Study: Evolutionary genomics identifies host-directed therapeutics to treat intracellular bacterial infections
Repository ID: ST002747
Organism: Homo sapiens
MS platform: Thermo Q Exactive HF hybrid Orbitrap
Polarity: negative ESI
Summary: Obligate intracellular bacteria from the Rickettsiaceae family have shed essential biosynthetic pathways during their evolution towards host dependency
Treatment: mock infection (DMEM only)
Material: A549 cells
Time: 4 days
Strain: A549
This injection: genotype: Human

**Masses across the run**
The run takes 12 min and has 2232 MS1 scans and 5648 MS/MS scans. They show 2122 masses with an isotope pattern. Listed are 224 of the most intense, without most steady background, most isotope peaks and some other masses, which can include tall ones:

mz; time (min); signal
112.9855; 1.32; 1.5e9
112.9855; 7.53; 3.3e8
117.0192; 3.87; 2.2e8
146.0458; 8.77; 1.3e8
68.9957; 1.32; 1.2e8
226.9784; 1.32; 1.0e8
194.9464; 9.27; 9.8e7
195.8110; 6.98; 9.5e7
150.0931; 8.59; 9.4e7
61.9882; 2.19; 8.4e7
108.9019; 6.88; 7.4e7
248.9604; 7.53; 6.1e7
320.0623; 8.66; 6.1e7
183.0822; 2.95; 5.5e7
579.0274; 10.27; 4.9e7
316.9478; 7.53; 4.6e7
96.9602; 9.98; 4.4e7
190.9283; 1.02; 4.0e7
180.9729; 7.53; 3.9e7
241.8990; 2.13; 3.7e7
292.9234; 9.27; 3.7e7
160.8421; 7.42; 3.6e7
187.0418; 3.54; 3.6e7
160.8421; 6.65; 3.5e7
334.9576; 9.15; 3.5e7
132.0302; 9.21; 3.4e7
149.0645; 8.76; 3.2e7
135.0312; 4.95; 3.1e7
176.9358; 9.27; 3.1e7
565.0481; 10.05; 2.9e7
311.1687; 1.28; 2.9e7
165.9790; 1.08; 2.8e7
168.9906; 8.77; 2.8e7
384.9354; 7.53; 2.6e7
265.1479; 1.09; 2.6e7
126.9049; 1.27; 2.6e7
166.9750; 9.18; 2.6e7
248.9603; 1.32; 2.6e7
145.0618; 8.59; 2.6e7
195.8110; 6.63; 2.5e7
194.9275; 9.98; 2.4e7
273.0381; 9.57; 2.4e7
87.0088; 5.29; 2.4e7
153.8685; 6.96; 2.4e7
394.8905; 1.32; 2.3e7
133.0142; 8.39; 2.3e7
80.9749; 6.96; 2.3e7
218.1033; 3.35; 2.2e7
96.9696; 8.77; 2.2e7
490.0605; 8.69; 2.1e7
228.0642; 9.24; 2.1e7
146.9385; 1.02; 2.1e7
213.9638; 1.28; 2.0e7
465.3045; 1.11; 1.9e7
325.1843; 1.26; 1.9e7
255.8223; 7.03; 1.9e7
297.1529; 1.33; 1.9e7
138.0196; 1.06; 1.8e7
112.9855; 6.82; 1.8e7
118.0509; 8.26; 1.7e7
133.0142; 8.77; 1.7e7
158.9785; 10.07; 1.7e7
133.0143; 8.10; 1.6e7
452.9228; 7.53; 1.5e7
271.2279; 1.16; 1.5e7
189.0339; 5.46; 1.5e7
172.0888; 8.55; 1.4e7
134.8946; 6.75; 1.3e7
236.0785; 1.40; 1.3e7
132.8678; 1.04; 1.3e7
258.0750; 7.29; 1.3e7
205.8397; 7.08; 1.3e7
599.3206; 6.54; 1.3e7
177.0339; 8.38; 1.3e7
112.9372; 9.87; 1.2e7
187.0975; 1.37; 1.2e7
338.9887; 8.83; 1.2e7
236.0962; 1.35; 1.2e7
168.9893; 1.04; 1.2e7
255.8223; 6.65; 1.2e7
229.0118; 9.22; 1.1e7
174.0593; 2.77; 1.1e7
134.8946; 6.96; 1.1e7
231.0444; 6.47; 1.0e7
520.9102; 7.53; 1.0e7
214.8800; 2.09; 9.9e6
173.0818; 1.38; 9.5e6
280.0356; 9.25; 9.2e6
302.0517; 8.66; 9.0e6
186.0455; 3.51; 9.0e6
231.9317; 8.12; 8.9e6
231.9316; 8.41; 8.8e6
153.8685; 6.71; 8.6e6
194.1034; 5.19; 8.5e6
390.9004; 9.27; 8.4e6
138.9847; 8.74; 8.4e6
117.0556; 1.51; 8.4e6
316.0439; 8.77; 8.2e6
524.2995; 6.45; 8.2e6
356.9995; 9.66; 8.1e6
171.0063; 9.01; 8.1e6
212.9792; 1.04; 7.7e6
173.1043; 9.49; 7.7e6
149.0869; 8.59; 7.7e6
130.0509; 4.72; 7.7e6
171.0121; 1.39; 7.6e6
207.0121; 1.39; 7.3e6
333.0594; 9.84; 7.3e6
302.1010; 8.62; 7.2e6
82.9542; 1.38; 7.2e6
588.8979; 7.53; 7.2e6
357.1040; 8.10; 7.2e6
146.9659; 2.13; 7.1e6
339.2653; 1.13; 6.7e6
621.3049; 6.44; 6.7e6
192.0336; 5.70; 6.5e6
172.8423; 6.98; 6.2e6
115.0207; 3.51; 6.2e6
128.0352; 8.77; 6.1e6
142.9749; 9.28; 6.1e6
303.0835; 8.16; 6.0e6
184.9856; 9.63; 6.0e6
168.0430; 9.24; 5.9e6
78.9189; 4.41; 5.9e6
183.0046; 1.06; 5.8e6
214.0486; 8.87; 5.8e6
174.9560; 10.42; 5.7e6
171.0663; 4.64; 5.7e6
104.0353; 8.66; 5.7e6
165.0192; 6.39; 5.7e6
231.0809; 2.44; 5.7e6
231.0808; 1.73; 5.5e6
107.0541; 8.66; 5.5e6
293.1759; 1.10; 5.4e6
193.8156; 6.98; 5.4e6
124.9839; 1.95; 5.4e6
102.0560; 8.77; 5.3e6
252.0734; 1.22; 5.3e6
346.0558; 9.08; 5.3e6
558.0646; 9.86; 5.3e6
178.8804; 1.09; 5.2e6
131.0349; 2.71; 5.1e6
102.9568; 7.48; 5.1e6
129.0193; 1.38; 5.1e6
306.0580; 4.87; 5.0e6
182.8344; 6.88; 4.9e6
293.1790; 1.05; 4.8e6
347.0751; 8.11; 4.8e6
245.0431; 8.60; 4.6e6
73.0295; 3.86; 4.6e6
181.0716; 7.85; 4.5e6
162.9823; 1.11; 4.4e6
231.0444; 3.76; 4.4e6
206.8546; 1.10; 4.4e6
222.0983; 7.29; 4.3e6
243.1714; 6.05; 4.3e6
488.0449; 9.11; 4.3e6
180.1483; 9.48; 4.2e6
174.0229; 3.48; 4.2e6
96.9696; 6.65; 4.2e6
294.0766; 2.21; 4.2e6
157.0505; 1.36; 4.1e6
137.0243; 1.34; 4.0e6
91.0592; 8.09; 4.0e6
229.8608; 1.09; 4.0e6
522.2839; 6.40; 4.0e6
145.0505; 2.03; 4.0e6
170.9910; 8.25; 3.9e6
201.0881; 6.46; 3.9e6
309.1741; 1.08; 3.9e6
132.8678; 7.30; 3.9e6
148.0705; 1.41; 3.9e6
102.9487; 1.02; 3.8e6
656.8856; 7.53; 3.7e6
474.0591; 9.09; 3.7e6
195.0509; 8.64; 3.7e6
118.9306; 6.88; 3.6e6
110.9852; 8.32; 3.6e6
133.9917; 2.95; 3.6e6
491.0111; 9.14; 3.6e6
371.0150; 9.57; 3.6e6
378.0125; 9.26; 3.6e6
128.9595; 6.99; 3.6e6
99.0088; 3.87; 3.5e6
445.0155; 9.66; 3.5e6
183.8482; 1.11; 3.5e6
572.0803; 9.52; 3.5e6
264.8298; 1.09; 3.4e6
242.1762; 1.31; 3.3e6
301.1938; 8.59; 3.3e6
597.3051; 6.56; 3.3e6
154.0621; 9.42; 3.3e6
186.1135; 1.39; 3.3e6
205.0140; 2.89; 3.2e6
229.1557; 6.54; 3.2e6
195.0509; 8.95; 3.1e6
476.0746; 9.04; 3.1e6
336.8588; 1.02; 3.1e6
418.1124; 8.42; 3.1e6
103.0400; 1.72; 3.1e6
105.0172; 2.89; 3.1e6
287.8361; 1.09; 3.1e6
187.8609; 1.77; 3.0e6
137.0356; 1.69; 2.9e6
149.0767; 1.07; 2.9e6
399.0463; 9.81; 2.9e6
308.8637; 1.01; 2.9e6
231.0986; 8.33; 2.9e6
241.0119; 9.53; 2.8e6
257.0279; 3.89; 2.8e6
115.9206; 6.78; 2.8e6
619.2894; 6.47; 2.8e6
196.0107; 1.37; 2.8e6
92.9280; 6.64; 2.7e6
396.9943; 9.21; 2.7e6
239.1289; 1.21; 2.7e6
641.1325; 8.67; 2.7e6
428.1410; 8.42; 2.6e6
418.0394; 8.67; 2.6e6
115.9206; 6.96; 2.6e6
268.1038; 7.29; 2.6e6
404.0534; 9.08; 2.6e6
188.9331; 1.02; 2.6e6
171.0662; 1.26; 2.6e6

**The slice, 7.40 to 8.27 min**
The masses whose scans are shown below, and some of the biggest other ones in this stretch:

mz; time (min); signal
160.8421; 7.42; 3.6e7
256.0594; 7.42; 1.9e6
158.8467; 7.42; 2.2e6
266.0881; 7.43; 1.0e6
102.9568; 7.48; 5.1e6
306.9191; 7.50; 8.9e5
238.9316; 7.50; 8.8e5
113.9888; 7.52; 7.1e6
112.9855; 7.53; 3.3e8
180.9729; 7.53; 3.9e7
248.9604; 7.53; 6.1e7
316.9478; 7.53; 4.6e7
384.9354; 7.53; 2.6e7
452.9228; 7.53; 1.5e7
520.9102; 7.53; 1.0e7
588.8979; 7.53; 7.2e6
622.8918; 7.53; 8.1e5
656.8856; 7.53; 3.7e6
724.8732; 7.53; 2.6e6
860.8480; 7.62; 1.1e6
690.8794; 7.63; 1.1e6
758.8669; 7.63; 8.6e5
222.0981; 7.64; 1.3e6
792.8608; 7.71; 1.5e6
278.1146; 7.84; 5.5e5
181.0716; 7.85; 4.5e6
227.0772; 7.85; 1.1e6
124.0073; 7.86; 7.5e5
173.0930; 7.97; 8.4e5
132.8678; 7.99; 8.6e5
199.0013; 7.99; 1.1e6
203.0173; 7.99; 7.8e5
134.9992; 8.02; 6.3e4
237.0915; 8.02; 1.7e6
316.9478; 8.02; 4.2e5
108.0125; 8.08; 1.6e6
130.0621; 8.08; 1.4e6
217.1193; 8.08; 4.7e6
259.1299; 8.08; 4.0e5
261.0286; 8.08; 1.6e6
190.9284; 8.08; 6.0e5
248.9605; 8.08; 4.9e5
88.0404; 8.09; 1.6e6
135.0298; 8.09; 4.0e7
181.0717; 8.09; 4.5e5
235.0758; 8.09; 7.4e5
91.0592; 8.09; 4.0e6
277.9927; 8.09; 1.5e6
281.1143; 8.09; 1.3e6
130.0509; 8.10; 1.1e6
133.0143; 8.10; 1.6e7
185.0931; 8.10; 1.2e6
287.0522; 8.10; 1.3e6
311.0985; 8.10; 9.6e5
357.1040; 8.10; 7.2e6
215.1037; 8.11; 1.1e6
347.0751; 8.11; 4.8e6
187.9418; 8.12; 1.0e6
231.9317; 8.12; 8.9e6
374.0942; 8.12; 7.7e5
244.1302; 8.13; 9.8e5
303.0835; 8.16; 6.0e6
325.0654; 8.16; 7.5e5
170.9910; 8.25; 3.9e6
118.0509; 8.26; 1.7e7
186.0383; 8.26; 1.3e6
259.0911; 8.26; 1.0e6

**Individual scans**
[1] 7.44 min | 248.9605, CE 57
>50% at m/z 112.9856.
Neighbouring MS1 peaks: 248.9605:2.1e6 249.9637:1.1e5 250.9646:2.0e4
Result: Reads as inorganic or metal-containing ion.

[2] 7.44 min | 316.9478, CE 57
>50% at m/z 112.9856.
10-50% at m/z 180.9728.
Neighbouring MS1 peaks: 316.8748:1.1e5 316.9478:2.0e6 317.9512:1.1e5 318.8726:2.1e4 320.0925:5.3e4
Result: Likely salt cluster ion: C5HO6F6Na2-.

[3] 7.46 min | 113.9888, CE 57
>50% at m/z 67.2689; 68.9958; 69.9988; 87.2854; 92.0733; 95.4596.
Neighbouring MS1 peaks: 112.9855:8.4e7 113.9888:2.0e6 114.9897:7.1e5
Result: Composition C2F3O2-; not identified further. What was isolated is the M+1 isotope of that ion.

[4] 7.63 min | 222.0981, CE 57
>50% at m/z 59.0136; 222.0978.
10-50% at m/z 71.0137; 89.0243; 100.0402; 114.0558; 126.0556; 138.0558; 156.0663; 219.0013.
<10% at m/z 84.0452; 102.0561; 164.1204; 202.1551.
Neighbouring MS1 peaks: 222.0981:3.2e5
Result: C8H16NO6-; most likely C8H17NO6 as [M-H]-. No structure assigned.
Fragment ions: 59.0136 C2H3O2- | 71.0137 C3H3O2- | 84.0452 C4H6NO- | 89.0243 C3H5O3- | 100.0402 C4H6NO2- | 102.0561 C4H8NO2- | 114.0558 C5H8NO2- | 126.0556 C6H8NO2- | 138.0558 C7H8NO2- | 156.0663 C7H10NO3- | 222.0978 C8H16NO6- (precursor)
Candidates for C8H17NO6 [M-H]-, with the chance of each: N-(1,3,4,5,6-pentahydroxyhexan-2-yl)acetamide, CC(=O)NC(CO)C(O)C(O)C(O)CO: 0.41 | N-[(2S,3R,4R,5R)-2,3,4,5,6-pentahydroxyhexyl]acetamide, CC(=O)NCC(O)C(O)C(O)C(O)CO: 0.03 | CC(=O)NC(CO)C(O)C(CO)OCO: 0.03 | other: 0.53

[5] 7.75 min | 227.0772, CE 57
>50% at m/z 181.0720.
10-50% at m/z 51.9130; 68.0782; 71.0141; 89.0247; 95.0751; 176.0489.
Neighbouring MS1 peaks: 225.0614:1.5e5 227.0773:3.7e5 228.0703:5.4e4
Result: Composition C7H15O8-; not identified further. Class: Organooxygen compounds.
Fragment ions: 71.0141 C3H3O2- | 89.0247 C3H5O3- | 181.0720 C6H13O6- loss of CH2O2

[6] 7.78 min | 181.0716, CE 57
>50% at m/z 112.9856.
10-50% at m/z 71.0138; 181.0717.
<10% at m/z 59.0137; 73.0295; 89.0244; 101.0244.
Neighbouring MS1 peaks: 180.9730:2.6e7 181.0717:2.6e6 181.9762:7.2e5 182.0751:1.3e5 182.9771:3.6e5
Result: [M-H]- of C6H14O6; probably Mannitol, OCC(O)C(O)C(O)C(O)CO or a near isomer. Much of the strong signal is not assigned to this ion. The spectrum may be mixed.

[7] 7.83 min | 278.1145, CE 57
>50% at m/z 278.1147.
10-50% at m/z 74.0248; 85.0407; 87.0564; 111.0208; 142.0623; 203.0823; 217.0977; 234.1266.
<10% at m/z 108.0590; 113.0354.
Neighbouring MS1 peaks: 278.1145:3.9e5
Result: [M-H]- of C13H17N3O4; probably Phe-Gly-Gly, NC(Cc1ccccc1)C(=O)NCC(=O)NCC(=O)O or a near isomer. Class: Polypeptides.
Fragment ions: 74.0248 C2H4NO2- | 85.0407 C3H5N2O- | 87.0564 C3H7N2O- | 108.0590 C7H8O-• | 111.0208 C4H3N2O2- | 113.0354 C4H5N2O2- | 142.0623 C5H8N3O2- | 203.0823 C11H11N2O2- loss of C2H5NO2 | 217.0977 C12H13N2O2- loss of CH3NO2 | 278.1147 C13H16N3O4- (precursor)

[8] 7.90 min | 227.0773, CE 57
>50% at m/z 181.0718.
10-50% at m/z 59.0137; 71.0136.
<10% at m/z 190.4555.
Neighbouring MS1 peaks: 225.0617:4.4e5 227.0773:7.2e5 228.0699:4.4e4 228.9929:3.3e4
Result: Appears at about the same time as scan 6, and together they fit one molecule, C6H14O6, as [M-H]- there and [M+HCOO]- here. That would make the ion C7H15O8-.
Fragment ions: 59.0137 C2H3O2- | 71.0136 C3H3O2- | 181.0718 C6H13O6- loss of CH2O2

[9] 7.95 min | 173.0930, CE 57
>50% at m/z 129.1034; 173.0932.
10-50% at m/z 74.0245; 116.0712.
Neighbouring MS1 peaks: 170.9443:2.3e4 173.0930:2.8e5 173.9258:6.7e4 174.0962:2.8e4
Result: C7H13N2O3-; most likely C7H14N2O3 as [M-H]-. No structure assigned. Class: Carboxylic acids and derivatives.
Fragment ions: 74.0245 C2H4NO2- loss of C5H9NO | 116.0712 C5H10NO2- loss of C2H3NO | 129.1034 C6H13N2O- loss of CO2 | 173.0932 C7H13N2O3- (precursor)
Candidates for C7H14N2O3 [M-H]-, with the chance of each: 2-(5-aminopentanoylamino)acetic acid, NCCCCC(=O)NCC(=O)O (in silico): 0.09 | CCN(C)CC(=O)NCC(=O)O (in silico): 0.04 | CCC(NC)C(=O)NCC(=O)O (in silico): 0.03 | other: 0.84

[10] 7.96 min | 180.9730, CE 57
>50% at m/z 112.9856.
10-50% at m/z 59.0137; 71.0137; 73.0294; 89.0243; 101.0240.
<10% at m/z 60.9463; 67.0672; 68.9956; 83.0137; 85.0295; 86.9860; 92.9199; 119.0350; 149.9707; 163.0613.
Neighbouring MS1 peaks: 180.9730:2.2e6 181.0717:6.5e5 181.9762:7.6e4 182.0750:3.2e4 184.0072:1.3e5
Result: Best ion formula, uncertain: C3HF3NaO4-. This ion alone may not settle the call.

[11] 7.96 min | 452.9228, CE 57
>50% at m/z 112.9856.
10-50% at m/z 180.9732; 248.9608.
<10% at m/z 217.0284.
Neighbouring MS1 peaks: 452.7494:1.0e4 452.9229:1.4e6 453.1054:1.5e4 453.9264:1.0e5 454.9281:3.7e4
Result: Reads as inorganic or metal-containing ion.

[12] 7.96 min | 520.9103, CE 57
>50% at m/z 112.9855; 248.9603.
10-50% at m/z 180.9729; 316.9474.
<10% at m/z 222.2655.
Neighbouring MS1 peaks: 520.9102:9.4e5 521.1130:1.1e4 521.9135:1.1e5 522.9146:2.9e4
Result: Reads as inorganic or metal-containing ion.

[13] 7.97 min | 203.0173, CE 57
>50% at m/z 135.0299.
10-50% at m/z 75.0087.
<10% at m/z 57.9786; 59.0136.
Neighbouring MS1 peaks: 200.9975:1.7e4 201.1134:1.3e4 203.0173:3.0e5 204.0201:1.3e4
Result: Composition C5H8NaO7-; not identified further. This ion alone may not settle the call.
Fragment ions: 59.0136 C2H3O2- | 75.0087 C2H3O3- | 135.0299 C4H7O5- loss of CHNaO2

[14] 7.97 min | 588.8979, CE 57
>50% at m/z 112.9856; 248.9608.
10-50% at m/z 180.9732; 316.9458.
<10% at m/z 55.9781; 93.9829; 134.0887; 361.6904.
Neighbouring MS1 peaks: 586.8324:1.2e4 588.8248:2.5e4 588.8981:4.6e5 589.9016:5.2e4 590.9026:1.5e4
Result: Reads as inorganic or metal-containing ion.

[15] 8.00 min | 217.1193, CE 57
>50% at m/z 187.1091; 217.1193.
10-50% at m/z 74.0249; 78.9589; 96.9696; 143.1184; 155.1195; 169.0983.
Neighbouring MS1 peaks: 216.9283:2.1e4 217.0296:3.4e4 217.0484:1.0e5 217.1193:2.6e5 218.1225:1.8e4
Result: C9H17N2O4-; most likely C9H18N2O4 as [M-H]-. No structure assigned. Class: Carboxylic acids and derivatives.
Fragment ions: 74.0249 C2H4NO2- | 143.1184 C7H15N2O- loss of C2H2O3 | 155.1195 C8H15N2O- loss of CH2O3 | 169.0983 C8H13N2O2- loss of CH4O2 | 187.1091 C8H15N2O3- loss of CH2O | 217.1193 C9H17N2O4- (precursor)
Candidates for C9H18N2O4 [M-H]-, with the chance of each: Leu-Ser, CC(C)CC(N)C(=O)NC(CO)C(=O)O: 0.16 | isoleucylserine, CCC(C)C(N)C(=O)NC(CO)C(=O)O: 0.11 | other: 0.73

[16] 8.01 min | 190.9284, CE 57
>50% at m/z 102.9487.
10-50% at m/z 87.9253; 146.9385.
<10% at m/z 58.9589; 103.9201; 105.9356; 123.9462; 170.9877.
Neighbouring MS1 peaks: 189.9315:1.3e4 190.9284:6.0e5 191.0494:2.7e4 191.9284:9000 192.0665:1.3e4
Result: Reads as inorganic or metal-containing ion.

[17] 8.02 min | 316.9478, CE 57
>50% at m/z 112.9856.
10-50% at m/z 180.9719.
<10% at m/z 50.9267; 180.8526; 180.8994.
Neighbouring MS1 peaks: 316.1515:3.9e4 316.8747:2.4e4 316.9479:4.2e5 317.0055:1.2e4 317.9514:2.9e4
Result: Likely salt cluster ion: C5HO6F6Na2-.

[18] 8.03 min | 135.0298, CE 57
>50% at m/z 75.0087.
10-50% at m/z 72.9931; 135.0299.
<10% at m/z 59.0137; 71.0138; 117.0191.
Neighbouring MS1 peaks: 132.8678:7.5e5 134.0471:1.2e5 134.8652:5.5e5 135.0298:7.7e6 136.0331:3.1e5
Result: Neutral formula C4H8O5 ([M-H]-); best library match Threonic acid, SMILES OCC(O)C(O)C(=O)O. Regioisomers cannot be ruled out by MS2. Belongs to Organic oxygen compounds > Organooxygen compounds.
Fragment ions: 59.0137 C2H3O2- acetate or sugar cross-ring ion | 71.0138 C3H3O2- loss of CH2O2 + H2O | 72.9931 C2HO3- loss of C2H6O2 | 75.0087 C2H3O3- loss of C2H4O2 | 117.0191 C4H5O4- loss of H2O | 135.0299 C4H7O5- (precursor)

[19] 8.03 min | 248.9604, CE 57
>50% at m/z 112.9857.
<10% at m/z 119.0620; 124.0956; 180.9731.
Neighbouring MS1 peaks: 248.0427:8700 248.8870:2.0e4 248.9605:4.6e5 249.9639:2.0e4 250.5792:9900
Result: Reads as inorganic or metal-containing ion.

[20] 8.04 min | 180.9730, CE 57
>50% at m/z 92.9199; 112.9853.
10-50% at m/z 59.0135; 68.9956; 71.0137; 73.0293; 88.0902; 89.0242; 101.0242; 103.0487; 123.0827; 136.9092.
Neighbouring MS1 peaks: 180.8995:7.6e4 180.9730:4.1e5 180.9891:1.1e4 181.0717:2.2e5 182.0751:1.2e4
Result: Composition C3HF3NaO4-; not identified further. This ion alone may not settle the call. Much of the strong signal is not assigned to this ion.

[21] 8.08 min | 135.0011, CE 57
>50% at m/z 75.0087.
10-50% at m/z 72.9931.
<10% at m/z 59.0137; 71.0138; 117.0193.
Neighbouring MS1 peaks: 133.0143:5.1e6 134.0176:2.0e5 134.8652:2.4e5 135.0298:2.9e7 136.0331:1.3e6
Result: Formula: undetermined. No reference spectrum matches. The spectrum may be mixed.

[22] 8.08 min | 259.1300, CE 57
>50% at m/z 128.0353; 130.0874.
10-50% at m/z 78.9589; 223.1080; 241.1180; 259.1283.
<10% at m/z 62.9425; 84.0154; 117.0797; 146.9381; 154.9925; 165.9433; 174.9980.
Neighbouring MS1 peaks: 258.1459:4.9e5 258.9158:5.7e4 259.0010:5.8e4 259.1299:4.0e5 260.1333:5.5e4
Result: Composition C11H19N2O5-; not identified further. Class: Carboxylic acids and derivatives.
Fragment ions: 128.0353 C5H6NO3- | 130.0874 C6H12NO2- | 223.1080 C11H15N2O3- loss of 2 H2O | 259.1283 C11H19N2O5- (precursor)

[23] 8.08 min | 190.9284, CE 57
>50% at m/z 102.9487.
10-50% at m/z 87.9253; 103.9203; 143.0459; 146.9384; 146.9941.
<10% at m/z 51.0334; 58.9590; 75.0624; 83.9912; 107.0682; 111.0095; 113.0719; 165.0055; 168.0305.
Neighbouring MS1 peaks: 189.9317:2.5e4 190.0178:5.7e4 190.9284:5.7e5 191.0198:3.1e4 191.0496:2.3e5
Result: Reads as inorganic or metal-containing ion.

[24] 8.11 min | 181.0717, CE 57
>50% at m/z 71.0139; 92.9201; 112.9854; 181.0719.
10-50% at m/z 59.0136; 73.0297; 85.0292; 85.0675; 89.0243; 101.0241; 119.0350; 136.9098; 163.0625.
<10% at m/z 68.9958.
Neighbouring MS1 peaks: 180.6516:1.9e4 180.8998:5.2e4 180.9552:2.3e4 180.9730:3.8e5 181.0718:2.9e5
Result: Composition C6H13O6-; not identified further. Class: Organooxygen compounds. The spectrum may be mixed.
Fragment ions: 59.0136 C2H3O2- | 71.0139 C3H3O2- | 73.0297 C3H5O2- | 85.0292 C4H5O2- | 89.0243 C3H5O3- loss of C3H8O3 | 101.0241 C4H5O3- | 119.0350 C4H7O4- loss of C2H6O2 | 181.0719 C6H13O6- (precursor)

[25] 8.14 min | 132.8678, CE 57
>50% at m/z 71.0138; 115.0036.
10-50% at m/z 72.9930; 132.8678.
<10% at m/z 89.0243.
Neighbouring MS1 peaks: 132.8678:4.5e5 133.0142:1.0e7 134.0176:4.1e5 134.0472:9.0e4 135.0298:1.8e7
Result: Formula: undetermined. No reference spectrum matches. The spectrum may be mixed.

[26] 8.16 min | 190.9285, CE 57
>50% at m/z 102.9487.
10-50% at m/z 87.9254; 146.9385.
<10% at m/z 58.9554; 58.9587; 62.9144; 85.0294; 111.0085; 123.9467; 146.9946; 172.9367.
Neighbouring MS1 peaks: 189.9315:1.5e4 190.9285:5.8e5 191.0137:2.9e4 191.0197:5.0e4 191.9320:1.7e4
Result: Reads as inorganic or metal-containing ion.

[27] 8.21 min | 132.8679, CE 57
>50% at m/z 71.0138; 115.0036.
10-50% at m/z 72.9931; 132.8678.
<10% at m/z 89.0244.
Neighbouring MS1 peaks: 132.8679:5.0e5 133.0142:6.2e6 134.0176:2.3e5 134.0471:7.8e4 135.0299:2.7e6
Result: Formula: undetermined. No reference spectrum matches. The spectrum may be mixed.

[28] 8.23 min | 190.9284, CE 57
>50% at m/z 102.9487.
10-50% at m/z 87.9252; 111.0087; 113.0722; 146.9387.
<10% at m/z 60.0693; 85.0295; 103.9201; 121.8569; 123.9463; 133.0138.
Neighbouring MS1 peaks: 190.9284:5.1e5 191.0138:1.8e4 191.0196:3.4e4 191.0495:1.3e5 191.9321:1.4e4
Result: Reads as inorganic or metal-containing ion.

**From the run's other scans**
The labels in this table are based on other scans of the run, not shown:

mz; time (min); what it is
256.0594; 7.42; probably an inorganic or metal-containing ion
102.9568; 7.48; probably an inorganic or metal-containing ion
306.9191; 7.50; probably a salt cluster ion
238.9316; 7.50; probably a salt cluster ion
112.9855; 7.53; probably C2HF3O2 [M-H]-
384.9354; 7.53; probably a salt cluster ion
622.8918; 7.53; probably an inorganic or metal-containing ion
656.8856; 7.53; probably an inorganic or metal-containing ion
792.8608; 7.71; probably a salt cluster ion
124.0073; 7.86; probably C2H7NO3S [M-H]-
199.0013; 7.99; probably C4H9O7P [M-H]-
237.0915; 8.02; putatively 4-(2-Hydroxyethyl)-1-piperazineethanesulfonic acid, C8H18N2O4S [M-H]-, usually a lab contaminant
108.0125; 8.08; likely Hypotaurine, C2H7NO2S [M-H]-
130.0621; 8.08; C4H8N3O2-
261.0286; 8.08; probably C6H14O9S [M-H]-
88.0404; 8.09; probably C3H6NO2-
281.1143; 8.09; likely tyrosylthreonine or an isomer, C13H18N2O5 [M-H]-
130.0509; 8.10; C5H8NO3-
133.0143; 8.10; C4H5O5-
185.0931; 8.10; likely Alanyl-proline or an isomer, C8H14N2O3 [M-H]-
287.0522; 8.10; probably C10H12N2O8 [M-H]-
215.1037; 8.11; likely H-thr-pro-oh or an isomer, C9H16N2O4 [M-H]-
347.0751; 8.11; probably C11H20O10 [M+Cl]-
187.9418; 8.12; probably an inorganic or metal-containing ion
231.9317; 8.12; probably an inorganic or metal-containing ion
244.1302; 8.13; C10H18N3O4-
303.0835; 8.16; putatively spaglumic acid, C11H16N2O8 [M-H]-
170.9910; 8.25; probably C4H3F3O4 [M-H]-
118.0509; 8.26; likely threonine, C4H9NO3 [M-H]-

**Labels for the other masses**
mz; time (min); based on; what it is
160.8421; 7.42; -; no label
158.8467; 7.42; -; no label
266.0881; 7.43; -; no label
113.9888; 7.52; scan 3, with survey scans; probably an isotope peak of 112.9855
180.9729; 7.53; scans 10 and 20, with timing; probably [M-H+HCOONa]- of the molecule that gives 112.9855 (C2HF3O2)
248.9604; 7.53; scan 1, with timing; probably [2M+Na-2H]- of the molecule that gives 112.9855 (C2HF3O2)
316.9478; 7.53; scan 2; probably a salt cluster ion
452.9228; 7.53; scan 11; probably an inorganic or metal-containing ion
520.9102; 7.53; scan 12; probably an inorganic or metal-containing ion
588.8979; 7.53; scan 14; probably an inorganic or metal-containing ion
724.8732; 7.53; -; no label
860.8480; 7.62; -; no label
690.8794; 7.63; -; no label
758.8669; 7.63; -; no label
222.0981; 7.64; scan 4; probably C8H17NO6 [M-H]-
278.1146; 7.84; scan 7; likely Phe-Gly-Gly or an isomer, C13H17N3O4 [M-H]-
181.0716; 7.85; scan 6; likely Mannitol or an isomer, C6H14O6 [M-H]- (the spectrum may be mixed)
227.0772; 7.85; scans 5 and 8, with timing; probably [M+HCOO]- of the molecule that gives 181.0716 (likely Mannitol or an isomer)
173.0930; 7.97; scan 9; probably C7H14N2O3 [M-H]-
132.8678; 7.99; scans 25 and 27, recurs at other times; no label (perhaps background, or a peak's tail)
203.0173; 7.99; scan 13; probably C5H8NaO7-
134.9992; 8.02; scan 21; no label
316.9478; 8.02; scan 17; probably a salt cluster ion
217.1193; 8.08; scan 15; probably C9H18N2O4 [M-H]-
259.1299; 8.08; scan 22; C11H19N2O5-
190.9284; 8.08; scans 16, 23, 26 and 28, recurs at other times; probably an inorganic or metal-containing ion (perhaps background, or a peak's tail)
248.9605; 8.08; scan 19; probably an inorganic or metal-containing ion
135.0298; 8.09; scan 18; putatively Threonic acid, C4H8O5 [M-H]-
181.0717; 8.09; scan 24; C6H13O6- (the spectrum may be mixed)
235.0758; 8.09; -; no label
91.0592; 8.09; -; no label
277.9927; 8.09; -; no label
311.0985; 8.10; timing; probably [M-H]- of the molecule that gives 347.0751 (C11H20O10)
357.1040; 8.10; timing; probably [M+HCOO]- of the molecule that gives 347.0751 (C11H20O10)
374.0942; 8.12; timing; probably [M+NO3]- of the molecule that gives 347.0751 (C11H20O10)
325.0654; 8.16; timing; probably [M+Na-2H]- of the molecule that gives 303.0835 (putatively spaglumic acid)
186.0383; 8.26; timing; probably [M-H+HCOONa]- of the molecule that gives 118.0509 (likely threonine)
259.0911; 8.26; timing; probably [2M+Na-2H]- of the molecule that gives 118.0509 (likely threonine)

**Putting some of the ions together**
- At 7.53 min, 3 masses probably come from one molecule, C2HF3O2: 112.9855 [M-H]-, 180.9729 [M-H+HCOONa]- and 248.9604 [2M+Na-2H]-.
- At 7.85 min, 2 masses probably come from one molecule, likely Mannitol or an isomer (C6H14O6): 181.0716 [M-H]- and 227.0772 [M+HCOO]-.
- At 8.11 min, 4 masses probably come from one molecule, C11H20O10: 347.0751 [M+Cl]-, 311.0985 [M-H]-, 357.1040 [M+HCOO]- and 374.0942 [M+NO3]-.
- At 8.16 min, 2 masses probably come from one molecule, putatively spaglumic acid (C11H16N2O8): 303.0835 [M-H]- and 325.0654 [M+Na-2H]-.
- At 8.26 min, 3 masses probably come from one molecule, likely threonine (C4H9NO3): 118.0509 [M-H]-, 186.0383 [M-H+HCOONa]- and 259.0911 [2M+Na-2H]-.